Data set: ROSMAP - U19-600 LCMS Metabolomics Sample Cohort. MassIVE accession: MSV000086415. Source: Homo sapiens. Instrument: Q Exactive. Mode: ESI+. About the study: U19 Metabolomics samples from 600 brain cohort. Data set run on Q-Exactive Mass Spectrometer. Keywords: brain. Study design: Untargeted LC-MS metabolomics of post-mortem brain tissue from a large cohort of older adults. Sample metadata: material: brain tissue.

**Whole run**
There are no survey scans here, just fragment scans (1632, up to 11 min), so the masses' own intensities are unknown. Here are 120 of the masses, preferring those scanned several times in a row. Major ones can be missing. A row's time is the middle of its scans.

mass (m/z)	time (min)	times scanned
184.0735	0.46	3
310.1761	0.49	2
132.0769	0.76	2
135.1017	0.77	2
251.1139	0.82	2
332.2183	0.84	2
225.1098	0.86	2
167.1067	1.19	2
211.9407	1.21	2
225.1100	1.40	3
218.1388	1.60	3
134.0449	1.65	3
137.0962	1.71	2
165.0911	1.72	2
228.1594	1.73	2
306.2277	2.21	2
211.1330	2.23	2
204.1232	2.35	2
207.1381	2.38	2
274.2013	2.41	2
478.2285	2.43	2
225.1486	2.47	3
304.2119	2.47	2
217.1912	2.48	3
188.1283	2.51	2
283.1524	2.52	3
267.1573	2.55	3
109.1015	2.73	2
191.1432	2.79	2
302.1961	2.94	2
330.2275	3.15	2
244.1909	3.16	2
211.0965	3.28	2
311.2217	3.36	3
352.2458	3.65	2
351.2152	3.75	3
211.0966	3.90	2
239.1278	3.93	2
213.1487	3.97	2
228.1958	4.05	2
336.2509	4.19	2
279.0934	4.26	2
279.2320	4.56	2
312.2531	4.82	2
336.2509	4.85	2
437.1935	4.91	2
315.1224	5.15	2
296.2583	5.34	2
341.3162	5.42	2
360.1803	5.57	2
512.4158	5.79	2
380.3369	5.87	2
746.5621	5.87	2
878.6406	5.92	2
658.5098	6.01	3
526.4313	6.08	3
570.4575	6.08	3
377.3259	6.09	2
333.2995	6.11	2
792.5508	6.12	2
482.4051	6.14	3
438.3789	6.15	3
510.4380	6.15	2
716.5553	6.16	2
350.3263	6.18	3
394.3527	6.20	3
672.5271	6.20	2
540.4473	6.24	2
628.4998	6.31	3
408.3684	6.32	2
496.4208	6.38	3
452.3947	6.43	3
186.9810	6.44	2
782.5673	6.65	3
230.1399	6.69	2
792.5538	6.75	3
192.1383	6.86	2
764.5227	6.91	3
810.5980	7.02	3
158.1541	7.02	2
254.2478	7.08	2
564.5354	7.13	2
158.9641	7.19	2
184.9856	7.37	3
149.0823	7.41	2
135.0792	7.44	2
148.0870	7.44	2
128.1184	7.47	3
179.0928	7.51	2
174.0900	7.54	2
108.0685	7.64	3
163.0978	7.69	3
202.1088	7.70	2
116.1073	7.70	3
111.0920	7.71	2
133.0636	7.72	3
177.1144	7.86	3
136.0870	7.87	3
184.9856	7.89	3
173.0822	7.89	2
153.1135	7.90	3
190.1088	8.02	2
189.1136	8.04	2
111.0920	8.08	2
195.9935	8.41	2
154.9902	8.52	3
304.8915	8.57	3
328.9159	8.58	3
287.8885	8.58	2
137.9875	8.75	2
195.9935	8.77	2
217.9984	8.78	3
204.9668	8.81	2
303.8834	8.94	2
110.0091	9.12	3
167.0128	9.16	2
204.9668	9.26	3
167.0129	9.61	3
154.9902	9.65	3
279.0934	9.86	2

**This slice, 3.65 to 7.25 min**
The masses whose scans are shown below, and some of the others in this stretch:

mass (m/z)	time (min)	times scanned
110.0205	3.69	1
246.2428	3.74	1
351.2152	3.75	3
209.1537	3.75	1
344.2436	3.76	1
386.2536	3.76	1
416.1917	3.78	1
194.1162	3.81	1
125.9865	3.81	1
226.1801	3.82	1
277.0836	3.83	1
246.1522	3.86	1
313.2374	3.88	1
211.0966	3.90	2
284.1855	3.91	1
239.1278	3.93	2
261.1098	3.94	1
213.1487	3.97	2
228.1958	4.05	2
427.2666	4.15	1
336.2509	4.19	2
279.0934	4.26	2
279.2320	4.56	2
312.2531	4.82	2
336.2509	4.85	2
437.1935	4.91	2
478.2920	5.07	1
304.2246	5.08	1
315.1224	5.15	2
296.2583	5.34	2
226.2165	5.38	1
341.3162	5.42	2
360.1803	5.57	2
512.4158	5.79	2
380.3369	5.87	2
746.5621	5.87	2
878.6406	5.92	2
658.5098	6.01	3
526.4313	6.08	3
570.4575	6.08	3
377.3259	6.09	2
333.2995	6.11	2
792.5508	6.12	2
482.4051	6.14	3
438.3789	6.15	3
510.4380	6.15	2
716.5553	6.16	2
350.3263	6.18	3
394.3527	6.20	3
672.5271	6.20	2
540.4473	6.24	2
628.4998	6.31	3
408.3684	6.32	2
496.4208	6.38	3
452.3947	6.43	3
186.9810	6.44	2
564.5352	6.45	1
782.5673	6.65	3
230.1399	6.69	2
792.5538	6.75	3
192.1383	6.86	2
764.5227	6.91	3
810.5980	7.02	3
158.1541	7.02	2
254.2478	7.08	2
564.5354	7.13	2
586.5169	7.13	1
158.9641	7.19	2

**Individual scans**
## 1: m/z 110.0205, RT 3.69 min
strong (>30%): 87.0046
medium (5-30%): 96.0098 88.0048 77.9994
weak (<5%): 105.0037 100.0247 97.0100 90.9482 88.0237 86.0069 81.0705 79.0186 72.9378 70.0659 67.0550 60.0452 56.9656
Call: Reads as inorganic or metal-containing ion. A better scan would help confirm this. Confidence 0.89.

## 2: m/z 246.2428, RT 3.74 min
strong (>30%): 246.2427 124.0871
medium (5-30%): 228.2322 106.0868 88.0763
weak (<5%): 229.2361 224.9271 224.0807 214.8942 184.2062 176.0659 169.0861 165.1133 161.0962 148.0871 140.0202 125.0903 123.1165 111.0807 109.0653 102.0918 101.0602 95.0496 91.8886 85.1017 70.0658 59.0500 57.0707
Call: Composition C14H32NO2+; not identified further.

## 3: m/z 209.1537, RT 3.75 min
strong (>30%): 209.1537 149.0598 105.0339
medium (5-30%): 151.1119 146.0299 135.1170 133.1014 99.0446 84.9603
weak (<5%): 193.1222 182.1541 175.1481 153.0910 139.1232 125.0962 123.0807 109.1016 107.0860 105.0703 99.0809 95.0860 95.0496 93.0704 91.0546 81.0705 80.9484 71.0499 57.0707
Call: Best ion formula, uncertain: C13H21O2+. Some main peaks are unassigned, so the spectrum may be mixed.

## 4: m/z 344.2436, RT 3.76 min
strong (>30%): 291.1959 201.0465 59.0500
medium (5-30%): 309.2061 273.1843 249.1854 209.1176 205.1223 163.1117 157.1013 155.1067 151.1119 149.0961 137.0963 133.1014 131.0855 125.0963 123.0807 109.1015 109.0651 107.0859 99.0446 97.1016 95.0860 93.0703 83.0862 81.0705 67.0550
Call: Best ion formula, uncertain: C18H34NO5+. A better scan would help confirm this. Confidence 0.80.
Peak assignments: 59.0500 C3H7O+; 67.0550 C5H7+; 81.0705 C6H9+; 83.0862 C6H11+; 93.0703 C7H9+; 95.0860 C7H11+; 97.1016 C7H13+; 99.0446 C5H7O2+; 107.0859 C8H11+; 109.0651 C7H9O+; 109.1015 C8H13+; 123.0807 C8H11O+; 125.0963 C8H13O+; 131.0855 C10H11+; 133.1014 C10H13+; 137.0963 C9H13O+; 149.0961 C10H13O+; 151.1119 C10H15O+; 155.1067 C9H15O2+; 157.1013 C12H13+; 163.1117 C11H15O+; 249.1854 C16H25O2+; 291.1959 C18H27O3+; 309.2061 C18H29O4+

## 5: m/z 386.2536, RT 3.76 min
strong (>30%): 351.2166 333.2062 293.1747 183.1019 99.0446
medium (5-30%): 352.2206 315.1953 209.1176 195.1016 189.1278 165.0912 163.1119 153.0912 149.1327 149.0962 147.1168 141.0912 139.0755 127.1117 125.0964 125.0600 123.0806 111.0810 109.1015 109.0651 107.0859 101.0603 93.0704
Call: Best ion formula, uncertain: C20H36NO6+. Confidence 0.85.
Peak assignments: 93.0704 C7H9+; 99.0446 C5H7O2+; 101.0603 C5H9O2+; 107.0859 C8H11+; 109.0651 C7H9O+; 109.1015 C8H13+; 111.0810 C7H11O+; 123.0806 C8H11O+; 125.0600 C7H9O2+; 125.0964 C8H13O+; 127.1117 C8H15O+; 139.0755 C8H11O2+; 141.0912 C8H13O2+; 147.1168 C11H15+; 149.0962 C10H13O+; 149.1327 C11H17+; 153.0912 C9H13O2+; 163.1119 C11H15O+; 165.0912 C10H13O2+; 183.1019 C10H15O3+; 189.1278 C13H17O+; 195.1016 C11H15O3+; 209.1176 C12H17O3+; 293.1747 C17H25O4+; 333.2062 C20H29O4+

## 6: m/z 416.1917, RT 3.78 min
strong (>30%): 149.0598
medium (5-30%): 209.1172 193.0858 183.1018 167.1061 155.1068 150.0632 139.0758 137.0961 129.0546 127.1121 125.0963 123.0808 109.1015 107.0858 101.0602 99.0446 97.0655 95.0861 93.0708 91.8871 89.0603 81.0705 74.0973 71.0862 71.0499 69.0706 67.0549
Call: Likely formula C19H26O9 ([M+NH4]+, ion C19H30NO9+). Confidence 0.87.
Peak assignments: 67.0549 C5H7+; 69.0706 C5H9+; 71.0499 C4H7O+; 71.0862 C5H11+; 81.0705 C6H9+; 89.0603 C4H9O2+; 93.0708 C7H9+; 95.0861 C7H11+; 97.0655 C6H9O+; 99.0446 C5H7O2+; 101.0602 C5H9O2+; 107.0858 C8H11+; 109.1015 C8H13+; 123.0808 C8H11O+; 125.0963 C8H13O+; 127.1121 C8H15O+; 129.0546 C6H9O3+; 137.0961 C9H13O+; 139.0758 C8H11O2+; 149.0598 C9H9O2+; 155.1068 C9H15O2+; 183.1018 C10H15O3+; 193.0858 C11H13O3+; 209.1172 C12H17O3+
Chance of each structure for C19H26O9 [M+NH4]+: O=C(CCC(=O)OCCOCCOC(=O)c1ccccc1)OCCOCCO (in silico) 0.11; other 0.89

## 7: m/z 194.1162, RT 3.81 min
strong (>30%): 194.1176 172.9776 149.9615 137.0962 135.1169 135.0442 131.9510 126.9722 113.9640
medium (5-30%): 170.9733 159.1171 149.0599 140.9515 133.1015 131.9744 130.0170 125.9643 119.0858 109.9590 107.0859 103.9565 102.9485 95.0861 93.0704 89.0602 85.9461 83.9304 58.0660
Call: Reads as inorganic or metal-containing ion. A better scan would help confirm this. Confidence 0.78.

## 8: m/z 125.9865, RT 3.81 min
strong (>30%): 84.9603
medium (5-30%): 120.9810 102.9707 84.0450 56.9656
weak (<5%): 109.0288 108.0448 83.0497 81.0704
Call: Probably not a sample metabolite as such: calcium adduct ion, CaC3H4NO2+. Confidence 0.65.

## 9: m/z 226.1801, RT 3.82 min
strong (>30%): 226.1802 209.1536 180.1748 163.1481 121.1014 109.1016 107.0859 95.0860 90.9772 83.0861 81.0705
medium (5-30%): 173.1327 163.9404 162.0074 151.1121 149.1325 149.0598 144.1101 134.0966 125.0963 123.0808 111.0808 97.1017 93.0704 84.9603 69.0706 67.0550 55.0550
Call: Best ion formula, uncertain: C13H24NO2+. Confidence 0.88.
Peak assignments: 55.0550 C4H7+; 67.0550 C5H7+; 69.0706 C5H9+; 81.0705 C6H9+; 83.0861 C6H11+; 93.0704 C7H9+; 95.0860 C7H11+; 97.1017 C7H13+; 107.0859 C8H11+; 109.1016 C8H13+; 111.0808 C7H11O+; 121.1014 C9H13+; 123.0808 C8H11O+; 125.0963 C8H13O+; 149.1325 C11H17+; 151.1121 C10H15O+; 163.1481 C12H19+; 173.1327 C13H17+; 180.1748 C12H22N+; 209.1536 C13H21O2+; 226.1802 precursor

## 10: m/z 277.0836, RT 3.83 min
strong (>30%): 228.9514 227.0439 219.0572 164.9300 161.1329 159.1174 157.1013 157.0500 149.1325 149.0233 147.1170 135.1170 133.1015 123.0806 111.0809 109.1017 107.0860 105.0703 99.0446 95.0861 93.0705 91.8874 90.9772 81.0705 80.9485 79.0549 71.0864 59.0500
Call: Low-mass fragments fit 157.1013 C12H13+, 157.0500 C7H9O4+, 149.0233 C8H5O3+, 135.1170 C10H15+, 133.1015 C10H13+, 123.0806 C8H11O+, 111.0809 C7H11O+, 109.1017 C8H13+, 107.0860 C8H11+, 105.0703 C8H9+, 99.0446 C5H7O2+, 95.0861 C7H11+, 93.0705 C7H9+, 81.0705 C6H9+, 79.0549 C6H7+. Often a marker: 149.0233 (phthalate); isomers are possible. Formula: undetermined. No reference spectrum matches.

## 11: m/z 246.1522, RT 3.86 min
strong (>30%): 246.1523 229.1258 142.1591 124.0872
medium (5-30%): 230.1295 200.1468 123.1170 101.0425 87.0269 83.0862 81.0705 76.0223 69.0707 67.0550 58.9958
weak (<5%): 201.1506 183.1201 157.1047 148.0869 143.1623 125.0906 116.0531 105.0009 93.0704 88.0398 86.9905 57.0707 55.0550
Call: Composition C12H24NO2S+; not identified further. Confidence 0.99. Class: Carboxylic acids and derivatives.
Peak assignments: 55.0550 C4H7+; 58.9958 C2H3S+; 67.0550 C5H7+; 69.0707 C5H9+; 76.0223 C2H6NS+; 81.0705 C6H9+; 83.0862 C6H11+; 87.0269 C4H7S+; 101.0425 C5H9S+; 105.0009 C3H5O2S+; 116.0531 C5H10NS+; 123.1170 C9H15+; 142.1591 C9H20N+; 200.1468 C11H22NS+; 229.1258 C12H21O2S+; 246.1523 precursor

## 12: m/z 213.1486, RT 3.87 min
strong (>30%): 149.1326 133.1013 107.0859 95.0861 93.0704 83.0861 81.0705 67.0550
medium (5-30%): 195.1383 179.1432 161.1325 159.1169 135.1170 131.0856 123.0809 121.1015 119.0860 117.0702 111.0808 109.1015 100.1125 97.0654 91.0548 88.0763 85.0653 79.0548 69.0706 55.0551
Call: Likely formula C12H20O3 ([M+H]+, ion C12H21O3+). Confidence 0.80.
Peak assignments: 55.0551 C4H7+; 67.0550 C5H7+; 69.0706 C5H9+; 79.0548 C6H7+; 81.0705 C6H9+; 83.0861 C6H11+; 85.0653 C5H9O+; 91.0548 C7H7+; 93.0704 C7H9+; 95.0861 C7H11+; 97.0654 C6H9O+; 107.0859 C8H11+; 109.1015 C8H13+; 111.0808 C7H11O+; 117.0702 C9H9+; 119.0860 C9H11+; 121.1015 C9H13+; 123.0809 C8H11O+; 131.0856 C10H11+; 133.1013 C10H13+; 135.1170 C10H15+; 149.1326 C11H17+; 159.1169 C12H15+; 195.1383 C12H19O2+

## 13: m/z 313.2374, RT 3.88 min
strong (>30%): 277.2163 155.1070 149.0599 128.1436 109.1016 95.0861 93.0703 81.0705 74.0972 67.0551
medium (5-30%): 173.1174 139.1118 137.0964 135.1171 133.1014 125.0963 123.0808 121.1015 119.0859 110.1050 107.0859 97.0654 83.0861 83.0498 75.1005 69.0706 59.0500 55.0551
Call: Likely formula C18H32O4 ([M+H]+, ion C18H33O4+). Confidence 0.79.
Peak assignments: 55.0551 C4H7+; 59.0500 C3H7O+; 67.0551 C5H7+; 69.0706 C5H9+; 81.0705 C6H9+; 83.0498 C5H7O+; 83.0861 C6H11+; 93.0703 C7H9+; 95.0861 C7H11+; 97.0654 C6H9O+; 107.0859 C8H11+; 109.1016 C8H13+; 119.0859 C9H11+; 121.1015 C9H13+; 123.0808 C8H11O+; 125.0963 C8H13O+; 133.1014 C10H13+; 135.1171 C10H15+; 137.0964 C9H13O+; 139.1118 C9H15O+; 149.0599 C9H9O2+; 155.1070 C9H15O2+; 173.1174 C9H17O3+; 277.2163 C18H29O2+

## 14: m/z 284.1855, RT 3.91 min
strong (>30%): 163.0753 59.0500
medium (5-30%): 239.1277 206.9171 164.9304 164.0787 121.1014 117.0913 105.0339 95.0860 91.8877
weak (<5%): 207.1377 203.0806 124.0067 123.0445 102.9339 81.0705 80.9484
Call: Best ion formula, uncertain: C15H26NO4+. Some main peaks are unassigned, so the spectrum may be mixed.

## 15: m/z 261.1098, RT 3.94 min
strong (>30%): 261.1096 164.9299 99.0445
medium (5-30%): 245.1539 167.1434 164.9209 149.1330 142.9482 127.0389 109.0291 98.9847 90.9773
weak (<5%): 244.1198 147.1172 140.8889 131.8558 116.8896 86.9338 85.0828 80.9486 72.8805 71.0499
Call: Reads as inorganic or metal-containing ion. A better scan would help confirm this. Confidence 0.78.

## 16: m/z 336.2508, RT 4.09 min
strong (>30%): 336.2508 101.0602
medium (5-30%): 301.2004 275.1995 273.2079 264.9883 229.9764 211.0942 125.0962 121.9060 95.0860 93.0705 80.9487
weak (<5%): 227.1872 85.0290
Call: Composition C18H35NNaO3+; not identified further. This ion alone may not settle the call. Confidence 0.98.
Peak assignments: 85.0290 C4H5O2+; 93.0705 C7H9+; 95.0860 C7H11+; 101.0602 C5H9O2+; 125.0962 C8H13O+; 275.1995 C16H28NaO2+; 336.2508 precursor

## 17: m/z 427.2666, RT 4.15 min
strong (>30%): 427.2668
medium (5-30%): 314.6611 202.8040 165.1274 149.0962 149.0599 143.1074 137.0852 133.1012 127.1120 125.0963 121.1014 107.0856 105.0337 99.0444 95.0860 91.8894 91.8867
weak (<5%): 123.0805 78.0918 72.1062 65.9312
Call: Likely formula C21H40O7 ([M+Na]+, ion C21H40NaO7+). This ion alone may not settle the call. Confidence 0.91.
Peak assignments: 95.0860 C7H11+; 99.0444 C5H7O2+; 105.0337 C7H5O+; 107.0856 C8H11+; 121.1014 C9H13+; 123.0805 C8H11O+; 125.0963 C8H13O+; 127.1120 C8H15O+; 133.1012 C10H13+; 143.1074 C8H15O2+; 149.0599 C9H9O2+; 149.0962 C10H13O+; 165.1274 C11H17O+; 427.2668 precursor

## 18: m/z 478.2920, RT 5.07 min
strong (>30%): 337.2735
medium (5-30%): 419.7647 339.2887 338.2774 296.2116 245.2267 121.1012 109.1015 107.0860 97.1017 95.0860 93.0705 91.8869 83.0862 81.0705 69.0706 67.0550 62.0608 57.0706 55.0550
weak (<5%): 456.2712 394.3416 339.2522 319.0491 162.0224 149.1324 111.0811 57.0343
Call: Lipid: LPE 18:2 (C23H44NO7P, [M+H]+).
Peak assignments: 55.0550 C4H7+; 57.0343 C3H5O+; 57.0706 C4H9+; 62.0608 C2H8NO+; 67.0550 C5H7+; 69.0706 C5H9+; 81.0705 C6H9+; 83.0862 C6H11+; 93.0705 C7H9+; 95.0860 C7H11+; 97.1017 C7H13+; 107.0860 C8H11+; 109.1015 C8H13+; 111.0811 C7H11O+; 121.1012 C9H13+; 149.1324 C11H17+; 245.2267 C18H29+

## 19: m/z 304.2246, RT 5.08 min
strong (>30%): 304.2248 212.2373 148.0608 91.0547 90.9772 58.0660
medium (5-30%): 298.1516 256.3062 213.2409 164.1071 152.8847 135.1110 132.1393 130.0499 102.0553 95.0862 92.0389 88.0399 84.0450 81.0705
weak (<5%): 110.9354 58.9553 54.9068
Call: Composition C17H31NNaO2+; not identified further. This ion alone may not settle the call. Confidence 0.98.
Peak assignments: 58.0660 C3H8N+; 81.0705 C6H9+; 84.0450 C4H6NO+; 88.0399 C3H6NO2+; 91.0547 C7H7+; 95.0862 C7H11+; 102.0553 C4H8NO2+; 132.1393 C7H18NO+; 164.1071 C10H14NO+; 212.2373 C14H30N+; 304.2248 precursor

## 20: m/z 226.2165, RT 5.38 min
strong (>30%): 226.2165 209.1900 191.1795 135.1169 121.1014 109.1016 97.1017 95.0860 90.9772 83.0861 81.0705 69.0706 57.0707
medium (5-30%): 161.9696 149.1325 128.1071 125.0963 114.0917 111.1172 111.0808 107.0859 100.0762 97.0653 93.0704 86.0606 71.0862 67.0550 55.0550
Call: Composition C14H28NO+; not identified further. Confidence 1.00.
Peak assignments: 55.0550 C4H7+; 57.0707 C4H9+; 67.0550 C5H7+; 69.0706 C5H9+; 71.0862 C5H11+; 81.0705 C6H9+; 83.0861 C6H11+; 86.0606 C4H8NO+; 93.0704 C7H9+; 95.0860 C7H11+; 97.0653 C6H9O+; 97.1017 C7H13+; 100.0762 C5H10NO+; 107.0859 C8H11+; 109.1016 C8H13+; 111.0808 C7H11O+; 111.1172 C8H15+; 114.0917 C6H12NO+; 121.1014 C9H13+; 125.0963 C8H13O+; 128.1071 C7H14NO+; 149.1325 C11H17+; 191.1795 C14H23+; 209.1900 C14H25O+; 226.2165 precursor

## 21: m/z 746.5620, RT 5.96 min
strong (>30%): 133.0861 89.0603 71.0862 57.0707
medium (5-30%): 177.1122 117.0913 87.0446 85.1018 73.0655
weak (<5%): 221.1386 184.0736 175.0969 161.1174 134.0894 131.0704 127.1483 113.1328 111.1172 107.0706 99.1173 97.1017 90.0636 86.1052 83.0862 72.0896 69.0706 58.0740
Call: Likely formula C37H76O13 ([M+NH4]+, ion C37H80NO13+). Confidence 0.75.
Peak assignments: 57.0707 C4H9+; 71.0862 C5H11+; 73.0655 C4H9O+; 85.1018 C6H13+; 87.0446 C4H7O2+; 89.0603 C4H9O2+; 117.0913 C6H13O2+; 133.0861 C6H13O3+; 177.1122 C8H17O4+
Chance of each structure for C37H76O13 [M+NH4]+: CCCCCCCCCCCCCOCCOCCOCCOCCOCCOCCOCCOCCOCCOCCOCCOCCO 0.37; CC(C)CCCCCCCCCCOCCOCCOCCOCCOCCOCCOCCOCCOCCOCCOCCOCCO 0.04; other 0.59

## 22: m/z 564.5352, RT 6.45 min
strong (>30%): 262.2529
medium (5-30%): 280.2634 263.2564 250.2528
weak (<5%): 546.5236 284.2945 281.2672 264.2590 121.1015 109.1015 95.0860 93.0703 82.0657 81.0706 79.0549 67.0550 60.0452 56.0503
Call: Likely formula C36H69NO3 ([M+H]+, ion C36H70NO3+). Confidence 0.91.
Peak assignments: 82.0657 C5H8N+; 250.2528 C17H32N+; 262.2529 C18H32N+; 280.2634 C18H34NO+

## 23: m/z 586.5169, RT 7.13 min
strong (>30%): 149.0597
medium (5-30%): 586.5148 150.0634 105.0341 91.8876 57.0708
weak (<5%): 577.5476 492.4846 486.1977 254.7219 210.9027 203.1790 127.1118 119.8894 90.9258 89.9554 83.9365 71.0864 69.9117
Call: Lipid Cer 36:2;O2 (C36H69NO3, [M+Na]+); chains and positions are not fixed. This ion alone may not settle the call. Confidence 0.92.
Peak assignments: 57.0708 C4H9+; 71.0864 C5H11+; 105.0341 C7H5O+; 149.0597 C9H9O2+; 586.5148 precursor

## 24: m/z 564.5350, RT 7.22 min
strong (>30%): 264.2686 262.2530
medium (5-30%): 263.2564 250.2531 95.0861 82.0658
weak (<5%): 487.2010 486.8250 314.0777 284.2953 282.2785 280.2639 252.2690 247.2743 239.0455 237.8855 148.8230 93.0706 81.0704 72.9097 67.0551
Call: Comes out with scan 23, and the two masses fit one molecule, C36H69NO3, as [M+Na]+ there and [M+H]+ here. [M+H]+ of Cer 36:2;O2, C36H69NO3 (rule-based lipid annotation).
Peak assignments: 81.0704 C6H9+; 82.0658 C5H8N+; 95.0861 C7H11+; 250.2531 C17H32N+; 262.2530 C18H32N+; 264.2686 C18H34N+

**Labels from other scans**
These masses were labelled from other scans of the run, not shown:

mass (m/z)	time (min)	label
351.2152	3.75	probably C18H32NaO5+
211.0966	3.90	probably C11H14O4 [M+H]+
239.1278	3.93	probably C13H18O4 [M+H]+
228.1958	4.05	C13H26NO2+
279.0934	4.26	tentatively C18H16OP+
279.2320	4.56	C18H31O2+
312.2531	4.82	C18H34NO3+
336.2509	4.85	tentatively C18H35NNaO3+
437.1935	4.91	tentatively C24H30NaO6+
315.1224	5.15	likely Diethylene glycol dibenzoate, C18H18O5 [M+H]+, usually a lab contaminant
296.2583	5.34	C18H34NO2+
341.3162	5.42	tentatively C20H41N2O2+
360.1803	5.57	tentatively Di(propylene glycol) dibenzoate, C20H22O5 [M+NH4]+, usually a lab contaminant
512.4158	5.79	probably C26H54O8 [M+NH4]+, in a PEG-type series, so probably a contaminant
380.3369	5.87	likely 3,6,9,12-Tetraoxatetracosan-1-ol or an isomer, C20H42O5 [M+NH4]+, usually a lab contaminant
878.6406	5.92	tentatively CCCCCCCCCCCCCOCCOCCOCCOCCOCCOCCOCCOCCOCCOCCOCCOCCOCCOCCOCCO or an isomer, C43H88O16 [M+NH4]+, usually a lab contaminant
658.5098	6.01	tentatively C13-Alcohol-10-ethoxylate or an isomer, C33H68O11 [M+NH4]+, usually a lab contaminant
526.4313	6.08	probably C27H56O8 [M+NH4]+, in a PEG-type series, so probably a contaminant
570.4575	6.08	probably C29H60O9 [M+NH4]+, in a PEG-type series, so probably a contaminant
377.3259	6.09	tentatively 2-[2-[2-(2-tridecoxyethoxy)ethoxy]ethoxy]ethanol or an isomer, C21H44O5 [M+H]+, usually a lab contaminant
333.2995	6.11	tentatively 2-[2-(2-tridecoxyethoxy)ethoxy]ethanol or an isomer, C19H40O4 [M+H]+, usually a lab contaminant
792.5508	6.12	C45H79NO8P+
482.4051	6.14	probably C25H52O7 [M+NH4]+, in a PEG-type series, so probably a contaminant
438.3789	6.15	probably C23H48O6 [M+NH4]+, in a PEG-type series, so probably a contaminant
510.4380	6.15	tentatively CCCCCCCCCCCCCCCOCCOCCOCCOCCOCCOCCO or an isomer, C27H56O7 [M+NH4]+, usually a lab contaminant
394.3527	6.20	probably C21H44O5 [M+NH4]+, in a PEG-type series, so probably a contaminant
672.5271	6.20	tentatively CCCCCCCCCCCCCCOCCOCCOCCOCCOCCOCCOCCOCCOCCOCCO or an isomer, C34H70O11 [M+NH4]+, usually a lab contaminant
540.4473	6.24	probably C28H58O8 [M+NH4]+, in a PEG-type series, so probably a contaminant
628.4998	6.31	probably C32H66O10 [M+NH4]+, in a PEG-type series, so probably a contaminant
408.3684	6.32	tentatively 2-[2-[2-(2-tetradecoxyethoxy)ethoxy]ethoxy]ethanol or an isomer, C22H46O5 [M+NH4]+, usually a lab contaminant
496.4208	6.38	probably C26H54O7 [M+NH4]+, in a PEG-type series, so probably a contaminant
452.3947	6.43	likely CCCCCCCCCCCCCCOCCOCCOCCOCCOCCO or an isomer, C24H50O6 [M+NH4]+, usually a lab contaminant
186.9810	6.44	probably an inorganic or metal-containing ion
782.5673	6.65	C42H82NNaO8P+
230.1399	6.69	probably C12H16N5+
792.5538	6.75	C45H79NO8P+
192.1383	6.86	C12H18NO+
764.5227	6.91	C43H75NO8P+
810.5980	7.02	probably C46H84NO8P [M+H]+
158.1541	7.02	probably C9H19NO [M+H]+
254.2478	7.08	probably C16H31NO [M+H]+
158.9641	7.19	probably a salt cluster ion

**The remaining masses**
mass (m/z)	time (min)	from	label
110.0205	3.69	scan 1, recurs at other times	probably an inorganic or metal-containing ion (perhaps background, or a peak's tail)
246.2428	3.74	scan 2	probably C14H32NO2+
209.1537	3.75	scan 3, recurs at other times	tentatively C13H21O2+ (the spectrum may be mixed) (perhaps background, or a peak's tail)
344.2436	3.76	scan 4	tentatively C18H34NO5+
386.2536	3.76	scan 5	tentatively C20H36NO6+
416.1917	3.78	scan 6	probably C19H26O9 [M+NH4]+
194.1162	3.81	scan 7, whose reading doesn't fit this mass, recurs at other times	unknown (perhaps background, or a peak's tail)
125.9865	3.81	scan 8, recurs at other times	probably a calcium adduct ion (perhaps background, or a peak's tail)
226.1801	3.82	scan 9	tentatively C13H24NO2+
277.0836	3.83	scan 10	unknown
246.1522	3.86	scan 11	C12H24NO2S+
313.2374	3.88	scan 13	probably C18H32O4 [M+H]+
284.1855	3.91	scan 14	tentatively C15H26NO4+ (the spectrum may be mixed)
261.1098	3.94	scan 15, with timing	probably [M+Na]+ of the molecule that gives 239.1278 (C13H18O4)
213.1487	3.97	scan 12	probably C12H20O3 [M+H]+
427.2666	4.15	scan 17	probably C21H40O7 [M+Na]+
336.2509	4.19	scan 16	probably C18H35NNaO3+
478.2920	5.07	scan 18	LPE 18:2, C23H44NO7P [M+H]+
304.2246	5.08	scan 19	probably C17H31NNaO2+
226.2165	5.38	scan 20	C14H28NO+
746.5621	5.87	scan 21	probably C37H76O13 [M+NH4]+
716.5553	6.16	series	likely a PEG-type polymer or detergent, one of a series with steps of C2H4O
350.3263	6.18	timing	probably [M+NH4]+ of the molecule that gives 333.2995 (tentatively 2-[2-(2-tridecoxyethoxy)ethoxy]ethanol or an isomer), usually a lab contaminant
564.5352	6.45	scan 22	probably C36H69NO3 [M+H]+
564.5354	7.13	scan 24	Cer 36:2;O2, C36H69NO3 [M+H]+
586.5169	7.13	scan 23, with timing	probably [M+Na]+ of the molecule that gives 564.5354 (Cer 36:2;O2)

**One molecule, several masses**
- At 3.93 min, 2 masses probably come from one molecule, C13H18O4: 239.1278 [M+H]+ and 261.1098 [M+Na]+.
- At 6.11 min, 2 masses probably come from one molecule, tentatively 2-[2-(2-tridecoxyethoxy)ethoxy]ethanol or an isomer (C19H40O4), usually a lab contaminant: 333.2995 [M+H]+ and 350.3263 [M+NH4]+.
- At 7.13 min, 2 masses probably come from one molecule, Cer 36:2;O2 (C36H69NO3): 564.5354 [M+H]+ and 586.5169 [M+Na]+.